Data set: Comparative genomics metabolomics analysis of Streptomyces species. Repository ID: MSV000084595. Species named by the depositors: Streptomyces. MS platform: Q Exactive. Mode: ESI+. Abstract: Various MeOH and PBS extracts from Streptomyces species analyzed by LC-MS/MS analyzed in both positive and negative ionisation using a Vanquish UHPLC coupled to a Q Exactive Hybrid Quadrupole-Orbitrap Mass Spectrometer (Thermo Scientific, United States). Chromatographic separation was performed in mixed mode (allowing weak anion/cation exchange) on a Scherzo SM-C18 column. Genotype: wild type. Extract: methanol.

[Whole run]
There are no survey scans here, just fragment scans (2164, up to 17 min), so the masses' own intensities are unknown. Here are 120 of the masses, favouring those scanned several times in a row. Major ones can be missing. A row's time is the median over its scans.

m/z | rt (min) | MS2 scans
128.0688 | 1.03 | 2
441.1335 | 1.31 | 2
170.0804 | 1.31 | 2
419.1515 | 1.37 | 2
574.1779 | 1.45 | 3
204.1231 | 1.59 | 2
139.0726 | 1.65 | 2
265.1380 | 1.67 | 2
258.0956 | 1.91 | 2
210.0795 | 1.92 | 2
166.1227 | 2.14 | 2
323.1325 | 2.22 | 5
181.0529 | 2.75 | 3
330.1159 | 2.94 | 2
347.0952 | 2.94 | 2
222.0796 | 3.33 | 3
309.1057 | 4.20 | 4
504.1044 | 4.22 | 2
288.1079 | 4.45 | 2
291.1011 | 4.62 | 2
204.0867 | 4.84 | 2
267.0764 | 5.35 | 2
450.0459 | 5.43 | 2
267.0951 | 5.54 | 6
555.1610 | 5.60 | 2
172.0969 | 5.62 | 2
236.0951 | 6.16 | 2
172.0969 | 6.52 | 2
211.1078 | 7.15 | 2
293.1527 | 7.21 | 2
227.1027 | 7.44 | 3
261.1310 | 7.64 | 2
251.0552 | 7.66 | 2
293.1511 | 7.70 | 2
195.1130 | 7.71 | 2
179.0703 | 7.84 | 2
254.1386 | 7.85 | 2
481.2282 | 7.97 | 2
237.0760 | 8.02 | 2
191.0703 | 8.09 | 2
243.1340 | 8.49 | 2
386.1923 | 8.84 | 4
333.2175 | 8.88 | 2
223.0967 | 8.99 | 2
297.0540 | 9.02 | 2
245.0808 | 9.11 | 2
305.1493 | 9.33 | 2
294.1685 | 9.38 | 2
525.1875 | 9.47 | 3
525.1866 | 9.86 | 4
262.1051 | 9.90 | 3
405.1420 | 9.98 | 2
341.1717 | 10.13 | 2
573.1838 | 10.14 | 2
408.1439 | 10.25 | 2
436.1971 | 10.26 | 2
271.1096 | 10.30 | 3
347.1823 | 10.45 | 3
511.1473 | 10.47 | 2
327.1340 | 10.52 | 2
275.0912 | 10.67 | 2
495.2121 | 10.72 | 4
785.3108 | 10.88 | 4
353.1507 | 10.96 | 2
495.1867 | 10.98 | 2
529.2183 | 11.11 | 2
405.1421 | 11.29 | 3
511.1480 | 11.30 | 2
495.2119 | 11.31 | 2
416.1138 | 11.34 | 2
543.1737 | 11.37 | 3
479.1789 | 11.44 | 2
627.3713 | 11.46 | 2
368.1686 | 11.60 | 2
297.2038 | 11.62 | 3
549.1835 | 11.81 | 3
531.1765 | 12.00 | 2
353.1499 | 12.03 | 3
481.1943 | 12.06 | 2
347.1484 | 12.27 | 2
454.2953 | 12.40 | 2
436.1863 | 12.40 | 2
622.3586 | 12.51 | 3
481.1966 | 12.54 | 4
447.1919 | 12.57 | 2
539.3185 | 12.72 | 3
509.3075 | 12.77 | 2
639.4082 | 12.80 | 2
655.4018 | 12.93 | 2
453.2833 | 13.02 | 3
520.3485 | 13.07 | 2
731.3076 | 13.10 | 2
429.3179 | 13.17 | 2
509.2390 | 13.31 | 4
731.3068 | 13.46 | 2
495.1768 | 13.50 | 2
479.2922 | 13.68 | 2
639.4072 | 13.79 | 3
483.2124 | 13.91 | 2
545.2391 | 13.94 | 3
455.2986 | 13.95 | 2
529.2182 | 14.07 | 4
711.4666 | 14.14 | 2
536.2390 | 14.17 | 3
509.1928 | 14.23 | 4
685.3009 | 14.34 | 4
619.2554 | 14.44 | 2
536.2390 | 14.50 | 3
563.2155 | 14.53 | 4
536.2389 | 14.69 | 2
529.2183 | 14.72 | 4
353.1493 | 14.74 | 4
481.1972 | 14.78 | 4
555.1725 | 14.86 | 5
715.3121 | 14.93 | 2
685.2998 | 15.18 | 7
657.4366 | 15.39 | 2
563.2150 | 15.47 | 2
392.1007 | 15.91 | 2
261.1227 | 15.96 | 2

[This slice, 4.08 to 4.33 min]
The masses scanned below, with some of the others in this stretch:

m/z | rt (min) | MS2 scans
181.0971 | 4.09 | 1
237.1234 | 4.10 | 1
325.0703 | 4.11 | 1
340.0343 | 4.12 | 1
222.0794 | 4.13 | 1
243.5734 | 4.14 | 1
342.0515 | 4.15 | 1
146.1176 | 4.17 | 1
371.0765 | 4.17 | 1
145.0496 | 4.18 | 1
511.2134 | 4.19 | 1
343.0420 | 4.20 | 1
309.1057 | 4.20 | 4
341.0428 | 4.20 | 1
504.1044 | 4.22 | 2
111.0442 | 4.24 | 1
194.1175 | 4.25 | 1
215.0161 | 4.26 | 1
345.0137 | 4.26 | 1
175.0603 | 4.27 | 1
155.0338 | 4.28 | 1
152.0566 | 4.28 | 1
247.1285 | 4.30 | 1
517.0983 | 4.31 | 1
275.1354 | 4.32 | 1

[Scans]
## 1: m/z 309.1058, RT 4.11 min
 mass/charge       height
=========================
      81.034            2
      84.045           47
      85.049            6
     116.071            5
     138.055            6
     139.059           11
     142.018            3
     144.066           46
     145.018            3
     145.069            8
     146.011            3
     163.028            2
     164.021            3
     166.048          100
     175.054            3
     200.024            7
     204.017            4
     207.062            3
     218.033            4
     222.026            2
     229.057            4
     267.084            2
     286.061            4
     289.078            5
Ion formula C12H18N2NaO6+; adduct and structure open. This ion alone may not settle the call. (p = 0.91).
Fragment ions: 84.045: C4H6NO+; 116.071: C5H10NO2+ (loss of C7H8NNaO4); 138.055: C7H8NO2+ (loss of C5H10NNaO4); 144.066: C6H10NO3+ (loss of C6H8NNaO3); 166.048: C6H9NNaO3+ (loss of C6H9NO3)

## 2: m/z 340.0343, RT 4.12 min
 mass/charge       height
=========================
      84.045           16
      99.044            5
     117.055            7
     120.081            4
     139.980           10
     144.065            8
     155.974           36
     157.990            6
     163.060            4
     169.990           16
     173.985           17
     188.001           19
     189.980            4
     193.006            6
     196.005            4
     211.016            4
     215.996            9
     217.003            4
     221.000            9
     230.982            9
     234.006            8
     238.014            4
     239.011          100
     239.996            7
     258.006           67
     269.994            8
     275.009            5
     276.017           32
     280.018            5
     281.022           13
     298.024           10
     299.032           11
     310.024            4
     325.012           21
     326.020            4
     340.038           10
Probably not a sample metabolite as such: iron adduct ion, FeC12H16N2O6+. (p = 0.78)

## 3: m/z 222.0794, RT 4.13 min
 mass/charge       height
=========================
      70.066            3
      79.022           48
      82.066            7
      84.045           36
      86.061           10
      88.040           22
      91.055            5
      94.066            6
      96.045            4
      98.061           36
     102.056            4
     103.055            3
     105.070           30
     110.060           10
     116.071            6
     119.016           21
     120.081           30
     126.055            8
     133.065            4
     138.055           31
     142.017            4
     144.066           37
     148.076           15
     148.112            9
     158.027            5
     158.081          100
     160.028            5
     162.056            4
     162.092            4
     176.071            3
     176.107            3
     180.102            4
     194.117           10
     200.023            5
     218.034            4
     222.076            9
C8H16NO4S+; most likely C8H15NO4S as [M+H]+. No structure assigned. (p = 0.74).
Fragment ions: 79.022: C2H7OS+ (loss of C6H9NO3); 82.066: C5H8N+ (loss of C3H8O4S); 84.045: C4H6NO+ (loss of C4H10O3S); 86.061: C4H8NO+ (loss of C4H8O3S); 88.040: C3H6NO2+ (loss of C5H10O2S); 91.055: C7H7+; 94.066: C6H8N+; 98.061: C5H8NO+ (loss of C3H8O3S); 105.070: C8H9+; 110.060: C6H8NO+; 116.071: C5H10NO2+ (loss of C3H6O2S); 119.016: C4H7O2S+ (loss of C4H9NO2); 120.081: C8H10N+; 126.055: C6H8NO2+; 138.055: C7H8NO2+; 142.017: C2H8NO4S+ (loss of C6H8); 144.066: C6H10NO3+ (loss of C2H6OS); 158.027: C6H8NO2S+; 158.081: C7H12NO3+ (loss of CH4OS)

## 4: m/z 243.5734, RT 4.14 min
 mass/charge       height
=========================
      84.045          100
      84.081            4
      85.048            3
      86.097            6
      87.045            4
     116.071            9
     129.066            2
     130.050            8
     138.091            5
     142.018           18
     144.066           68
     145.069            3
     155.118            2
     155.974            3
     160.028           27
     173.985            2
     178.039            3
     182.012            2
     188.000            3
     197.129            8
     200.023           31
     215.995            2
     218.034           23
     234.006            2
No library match. No formula scored well.

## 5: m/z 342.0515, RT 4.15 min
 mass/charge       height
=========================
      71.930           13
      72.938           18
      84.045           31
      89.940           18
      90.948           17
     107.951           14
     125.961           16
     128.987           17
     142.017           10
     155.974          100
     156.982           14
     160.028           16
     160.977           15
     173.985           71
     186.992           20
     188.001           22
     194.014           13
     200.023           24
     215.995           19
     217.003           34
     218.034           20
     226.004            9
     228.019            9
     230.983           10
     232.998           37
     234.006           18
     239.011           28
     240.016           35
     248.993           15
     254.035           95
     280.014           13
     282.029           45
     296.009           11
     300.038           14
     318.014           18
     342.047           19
Probably not a sample metabolite as such: iron adduct ion, FeC12H18N2O6+. (p = 0.84)

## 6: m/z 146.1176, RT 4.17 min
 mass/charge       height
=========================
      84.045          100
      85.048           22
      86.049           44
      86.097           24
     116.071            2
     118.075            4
Ion formula C7H16NO2+; adduct and structure open. (p = 1.00). Likely class: Carboxylic acids and derivatives.
Fragment ions: 84.045: C4H6NO+; 86.097: C5H12N+ (loss of C2H4O2)

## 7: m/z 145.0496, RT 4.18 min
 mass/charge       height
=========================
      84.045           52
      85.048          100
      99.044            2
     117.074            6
Tentative composition C6H9O4+.

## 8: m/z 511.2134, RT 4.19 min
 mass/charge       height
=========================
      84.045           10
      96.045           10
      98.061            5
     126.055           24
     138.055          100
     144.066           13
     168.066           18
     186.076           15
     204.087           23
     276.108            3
Ion formula C20H35N2O13+; adduct and structure open. (p = 1.00). Likely class: Organooxygen compounds.
Fragment ions: 84.045: C4H6NO+; 96.045: C5H6NO+; 98.061: C5H8NO+; 126.055: C6H8NO2+; 138.055: C7H8NO2+; 144.066: C6H10NO3+; 168.066: C8H10NO3+; 186.076: C8H12NO4+; 204.087: C8H14NO5+

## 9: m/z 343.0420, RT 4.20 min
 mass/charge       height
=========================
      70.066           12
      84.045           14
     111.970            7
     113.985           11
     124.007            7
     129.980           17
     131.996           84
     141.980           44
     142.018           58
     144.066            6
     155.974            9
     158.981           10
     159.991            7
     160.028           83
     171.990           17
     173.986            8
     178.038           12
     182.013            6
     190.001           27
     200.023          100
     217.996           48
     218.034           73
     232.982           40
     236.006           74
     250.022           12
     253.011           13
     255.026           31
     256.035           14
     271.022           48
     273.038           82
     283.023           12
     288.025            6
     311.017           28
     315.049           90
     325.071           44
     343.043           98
Reads as metal adduct ion. (p = 0.66)

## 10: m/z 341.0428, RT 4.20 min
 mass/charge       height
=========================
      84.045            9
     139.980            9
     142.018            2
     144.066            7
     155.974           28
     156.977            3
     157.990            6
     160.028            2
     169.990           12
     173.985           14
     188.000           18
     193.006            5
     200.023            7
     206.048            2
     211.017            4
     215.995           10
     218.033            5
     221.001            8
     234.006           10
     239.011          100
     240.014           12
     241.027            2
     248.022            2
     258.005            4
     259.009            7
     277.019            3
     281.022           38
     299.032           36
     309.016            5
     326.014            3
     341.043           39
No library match. No formula scored well. Precursor loses C2H2O to 299.032, C2H4O2 to 281.022. Fragments with one fitting formula: 144.066 C6H10NO3+, 84.045 C4H6NO+.

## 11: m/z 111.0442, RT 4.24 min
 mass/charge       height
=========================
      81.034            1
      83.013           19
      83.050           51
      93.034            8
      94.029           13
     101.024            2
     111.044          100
C6H7O2+; most likely C6H6O2 as [M+H]+. No structure assigned. This scan alone may not settle the call. (p = 0.79).
Possible structures for C6H6O2 [M+H]+ (probability): 5-Methylfurfural, Cc1ccc(C=O)o1 0.26; 2-Furanacetaldehyde, O=CCc1ccco1 0.06; Hydroquinone, Oc1ccc(O)cc1 0.04; Resorcinol, Oc1cccc(O)c1 0.03; 4-methylfuran-2-carbaldehyde, Cc1coc(C=O)c1 0.03; none of these 0.58
Fragment ions: 83.013: C4H3O2+ (loss of C2H4); 83.050: C5H7O+ (loss of CO); 93.034: C6H5O+ (loss of H2O); 111.044: C6H7O2+ precursor

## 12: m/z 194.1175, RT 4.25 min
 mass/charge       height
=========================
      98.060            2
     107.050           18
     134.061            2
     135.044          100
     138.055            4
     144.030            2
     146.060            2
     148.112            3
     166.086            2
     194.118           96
Ion formula C11H16NO2+; adduct and structure open. (p = 0.99).
Fragment ions: 107.050: C7H7O+ (loss of C4H9NO); 135.044: C8H7O2+ (loss of C3H9N); 194.118: C11H16NO2+ precursor

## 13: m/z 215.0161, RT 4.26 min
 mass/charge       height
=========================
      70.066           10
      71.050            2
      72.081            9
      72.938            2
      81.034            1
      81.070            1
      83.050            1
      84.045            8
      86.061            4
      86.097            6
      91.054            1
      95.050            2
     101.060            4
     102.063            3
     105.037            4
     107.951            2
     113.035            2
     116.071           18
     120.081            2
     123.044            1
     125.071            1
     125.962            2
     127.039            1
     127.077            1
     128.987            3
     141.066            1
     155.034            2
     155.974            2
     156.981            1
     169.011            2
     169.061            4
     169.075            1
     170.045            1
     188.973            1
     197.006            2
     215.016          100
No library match. No formula scored well. Precursor loses H2O to 197.006, CH2O2 to 169.011.

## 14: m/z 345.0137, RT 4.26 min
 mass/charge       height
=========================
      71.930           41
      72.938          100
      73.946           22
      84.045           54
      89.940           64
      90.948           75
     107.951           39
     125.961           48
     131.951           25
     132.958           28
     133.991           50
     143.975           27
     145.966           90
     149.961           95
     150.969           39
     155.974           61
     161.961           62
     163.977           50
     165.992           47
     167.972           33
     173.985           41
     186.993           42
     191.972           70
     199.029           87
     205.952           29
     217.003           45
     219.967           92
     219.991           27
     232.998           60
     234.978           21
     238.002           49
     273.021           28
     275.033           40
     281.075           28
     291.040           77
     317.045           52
Reads as inorganic or metal-containing ion. (p = 0.65)

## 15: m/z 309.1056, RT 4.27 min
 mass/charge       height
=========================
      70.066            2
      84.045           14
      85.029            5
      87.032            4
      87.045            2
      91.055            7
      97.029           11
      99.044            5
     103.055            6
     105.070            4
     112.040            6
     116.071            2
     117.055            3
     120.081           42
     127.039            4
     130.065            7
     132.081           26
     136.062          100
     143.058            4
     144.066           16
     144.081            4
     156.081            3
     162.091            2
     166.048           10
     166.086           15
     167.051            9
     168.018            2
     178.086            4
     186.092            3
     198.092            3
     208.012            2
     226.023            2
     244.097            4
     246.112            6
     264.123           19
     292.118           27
Tentative composition C12H18N2NaO6+. This ion alone may not settle the call. (p = 0.85).
Fragment ions: 84.045: C4H6NO+; 85.029: C4H5O2+; 91.055: C7H7+; 97.029: C5H5O2+; 99.044: C5H7O2+; 103.055: C8H7+; 105.070: C8H9+; 112.040: C5H6NO2+ (loss of C7H12NNaO4); 120.081: C8H10N+ (loss of C4H8NNaO6); 130.065: C9H8N+; 132.081: C9H10N+ (loss of C3H8NNaO6); 144.066: C6H10NO3+ (loss of C6H8NNaO3); 166.048: C6H9NNaO3+ (loss of C6H9NO3); 166.086: C9H12NO2+ (loss of C3H6NNaO4); 178.086: C10H12NO2+ (loss of C2H6NNaO4)

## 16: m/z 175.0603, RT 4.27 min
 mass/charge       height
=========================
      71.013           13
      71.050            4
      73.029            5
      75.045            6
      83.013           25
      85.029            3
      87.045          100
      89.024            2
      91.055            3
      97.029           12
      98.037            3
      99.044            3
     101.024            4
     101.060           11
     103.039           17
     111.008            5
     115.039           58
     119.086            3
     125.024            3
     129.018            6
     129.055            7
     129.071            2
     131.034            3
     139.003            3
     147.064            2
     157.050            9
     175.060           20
Ion formula C7H11O5+; adduct and structure open. (p = 1.00).
Fragment ions: 71.013: C3H3O2+ (loss of C4H8O3); 71.050: C4H7O+ (loss of C3H4O4); 73.029: C3H5O2+ (loss of C4H6O3); 75.045: C3H7O2+ (loss of C4H4O3); 83.013: C4H3O2+ (loss of C3H8O3); 87.045: C4H7O2+ (loss of C3H4O3); 97.029: C5H5O2+ (loss of C2H6O3); 101.060: C5H9O2+ (loss of C2H2O3); 103.039: C4H7O3+ (loss of C3H4O2); 111.008: C5H3O3+; 115.039: C5H7O3+ (loss of C2H4O2); 129.018: C5H5O4+ (loss of C2H6O); 129.055: C6H9O3+ (loss of CH2O2); 157.050: C7H9O4+ (loss of H2O); 175.060: C7H11O5+ precursor

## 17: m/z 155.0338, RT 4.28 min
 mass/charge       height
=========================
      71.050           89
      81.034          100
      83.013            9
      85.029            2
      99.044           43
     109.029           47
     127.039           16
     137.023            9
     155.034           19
patulin, C7H6O4, [M+H]+, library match (level 2). SMILES O=C1C=C2C(=CCOC2O)O1. Compound class: Pyrans.
Fragment ions: 71.050: C4H7O+ (loss of C3O3); 81.034: C5H5O+ (loss of C2H2O3); 83.013: C4H3O2+ (loss of C3H4O2); 85.029: C4H5O2+ (loss of C3H2O2); 99.044: C5H7O2+ (loss of C2O2); 109.029: C6H5O2+ (loss of CH2O2); 127.039: C6H7O3+ (loss of CO); 137.023: C7H5O3+ (loss of H2O); 155.034: C7H7O4+ precursor

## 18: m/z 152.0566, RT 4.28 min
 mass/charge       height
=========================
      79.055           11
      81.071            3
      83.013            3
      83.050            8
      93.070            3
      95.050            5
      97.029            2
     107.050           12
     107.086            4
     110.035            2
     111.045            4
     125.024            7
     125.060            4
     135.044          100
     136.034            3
Tentative composition C5H6N5O+. This scan alone may not settle the call. Much of the strong signal is not assigned to this ion.

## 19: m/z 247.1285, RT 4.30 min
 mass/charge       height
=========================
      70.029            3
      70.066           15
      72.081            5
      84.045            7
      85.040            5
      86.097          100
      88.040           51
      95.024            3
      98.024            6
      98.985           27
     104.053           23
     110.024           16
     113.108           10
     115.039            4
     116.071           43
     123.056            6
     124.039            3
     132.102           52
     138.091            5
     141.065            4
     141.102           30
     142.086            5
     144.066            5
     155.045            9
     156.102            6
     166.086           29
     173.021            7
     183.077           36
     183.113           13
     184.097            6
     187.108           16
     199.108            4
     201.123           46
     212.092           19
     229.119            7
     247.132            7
Tentative: aspartylleucine (C10H18N2O5, [M+H]+), CC(C)CC(NC(=O)C(N)CC(=O)O)C(=O)O, or a close isomer. Compound class: Organic acids and derivatives / Carboxylic acids and derivatives.
Fragment ions: 70.029: C3H4NO+ (loss of C7H15NO4); 70.066: C4H8N+ (loss of C6H11NO5); 72.081: C4H10N+ (loss of C6H9NO5); 84.045: C4H6NO+ (loss of C6H13NO4); 85.040: C3H5N2O+ (loss of C7H14O4); 86.097: C5H12N+ (loss of C5H7NO5); 88.040: C3H6NO2+ (loss of C7H13NO3); 98.024: C4H4NO2+ (loss of C6H15NO3); 110.024: C5H4NO2+; 113.108: C6H13N2+ (loss of C4H6O5); 116.071: C5H10NO2+ (loss of C5H9NO3); 124.039: C6H6NO2+; 132.102: C6H14NO2+ (loss of C4H5NO3); 141.102: C7H13N2O+ (loss of C3H6O4); 156.102: C8H14NO2+ (loss of C2H5NO3); 166.086: C9H12NO2+; 183.113: C9H15N2O2+ (loss of CH2O2 + H2O); 184.097: C9H14NO3+ (loss of CH5NO2); 187.108: C8H15N2O3+ (loss of C2H4O2); 201.123: C9H17N2O3+ (loss of CH2O2); 212.092: C10H14NO4+ (loss of H2O + NH3); 229.119: C10H17N2O4+ (loss of H2O); 247.132: C10H19N2O5+ precursor

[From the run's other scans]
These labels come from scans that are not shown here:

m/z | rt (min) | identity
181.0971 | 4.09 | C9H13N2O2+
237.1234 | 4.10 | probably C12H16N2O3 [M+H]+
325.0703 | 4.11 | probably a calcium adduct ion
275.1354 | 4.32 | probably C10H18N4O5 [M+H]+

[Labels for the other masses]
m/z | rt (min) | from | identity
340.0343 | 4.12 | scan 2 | probably an iron adduct ion
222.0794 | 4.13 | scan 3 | probably C8H15NO4S [M+H]+
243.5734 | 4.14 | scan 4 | no label
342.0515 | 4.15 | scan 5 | probably an iron adduct ion
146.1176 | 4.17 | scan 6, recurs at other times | C7H16NO2+ (perhaps background, or a peak's tail)
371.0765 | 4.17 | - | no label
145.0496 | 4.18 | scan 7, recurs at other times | tentatively C6H9O4+ (perhaps background, or a peak's tail)
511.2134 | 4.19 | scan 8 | C20H35N2O13+
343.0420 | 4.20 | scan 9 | probably a metal adduct ion
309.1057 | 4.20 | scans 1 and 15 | probably C12H18N2NaO6+
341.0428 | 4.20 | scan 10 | no label
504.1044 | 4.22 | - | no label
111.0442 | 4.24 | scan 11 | probably C6H6O2 [M+H]+
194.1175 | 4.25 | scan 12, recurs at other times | C11H16NO2+ (perhaps background, or a peak's tail)
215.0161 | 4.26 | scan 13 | no label
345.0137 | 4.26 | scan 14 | probably an inorganic or metal-containing ion
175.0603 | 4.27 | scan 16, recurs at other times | C7H11O5+ (perhaps background, or a peak's tail)
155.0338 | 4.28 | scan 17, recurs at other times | putatively patulin, C7H6O4 [M+H]+ (perhaps background, or a peak's tail)
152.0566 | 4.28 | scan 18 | tentatively C5H6N5O+ (the spectrum may be mixed)
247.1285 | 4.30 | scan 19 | tentatively aspartylleucine or an isomer, C10H18N2O5 [M+H]+
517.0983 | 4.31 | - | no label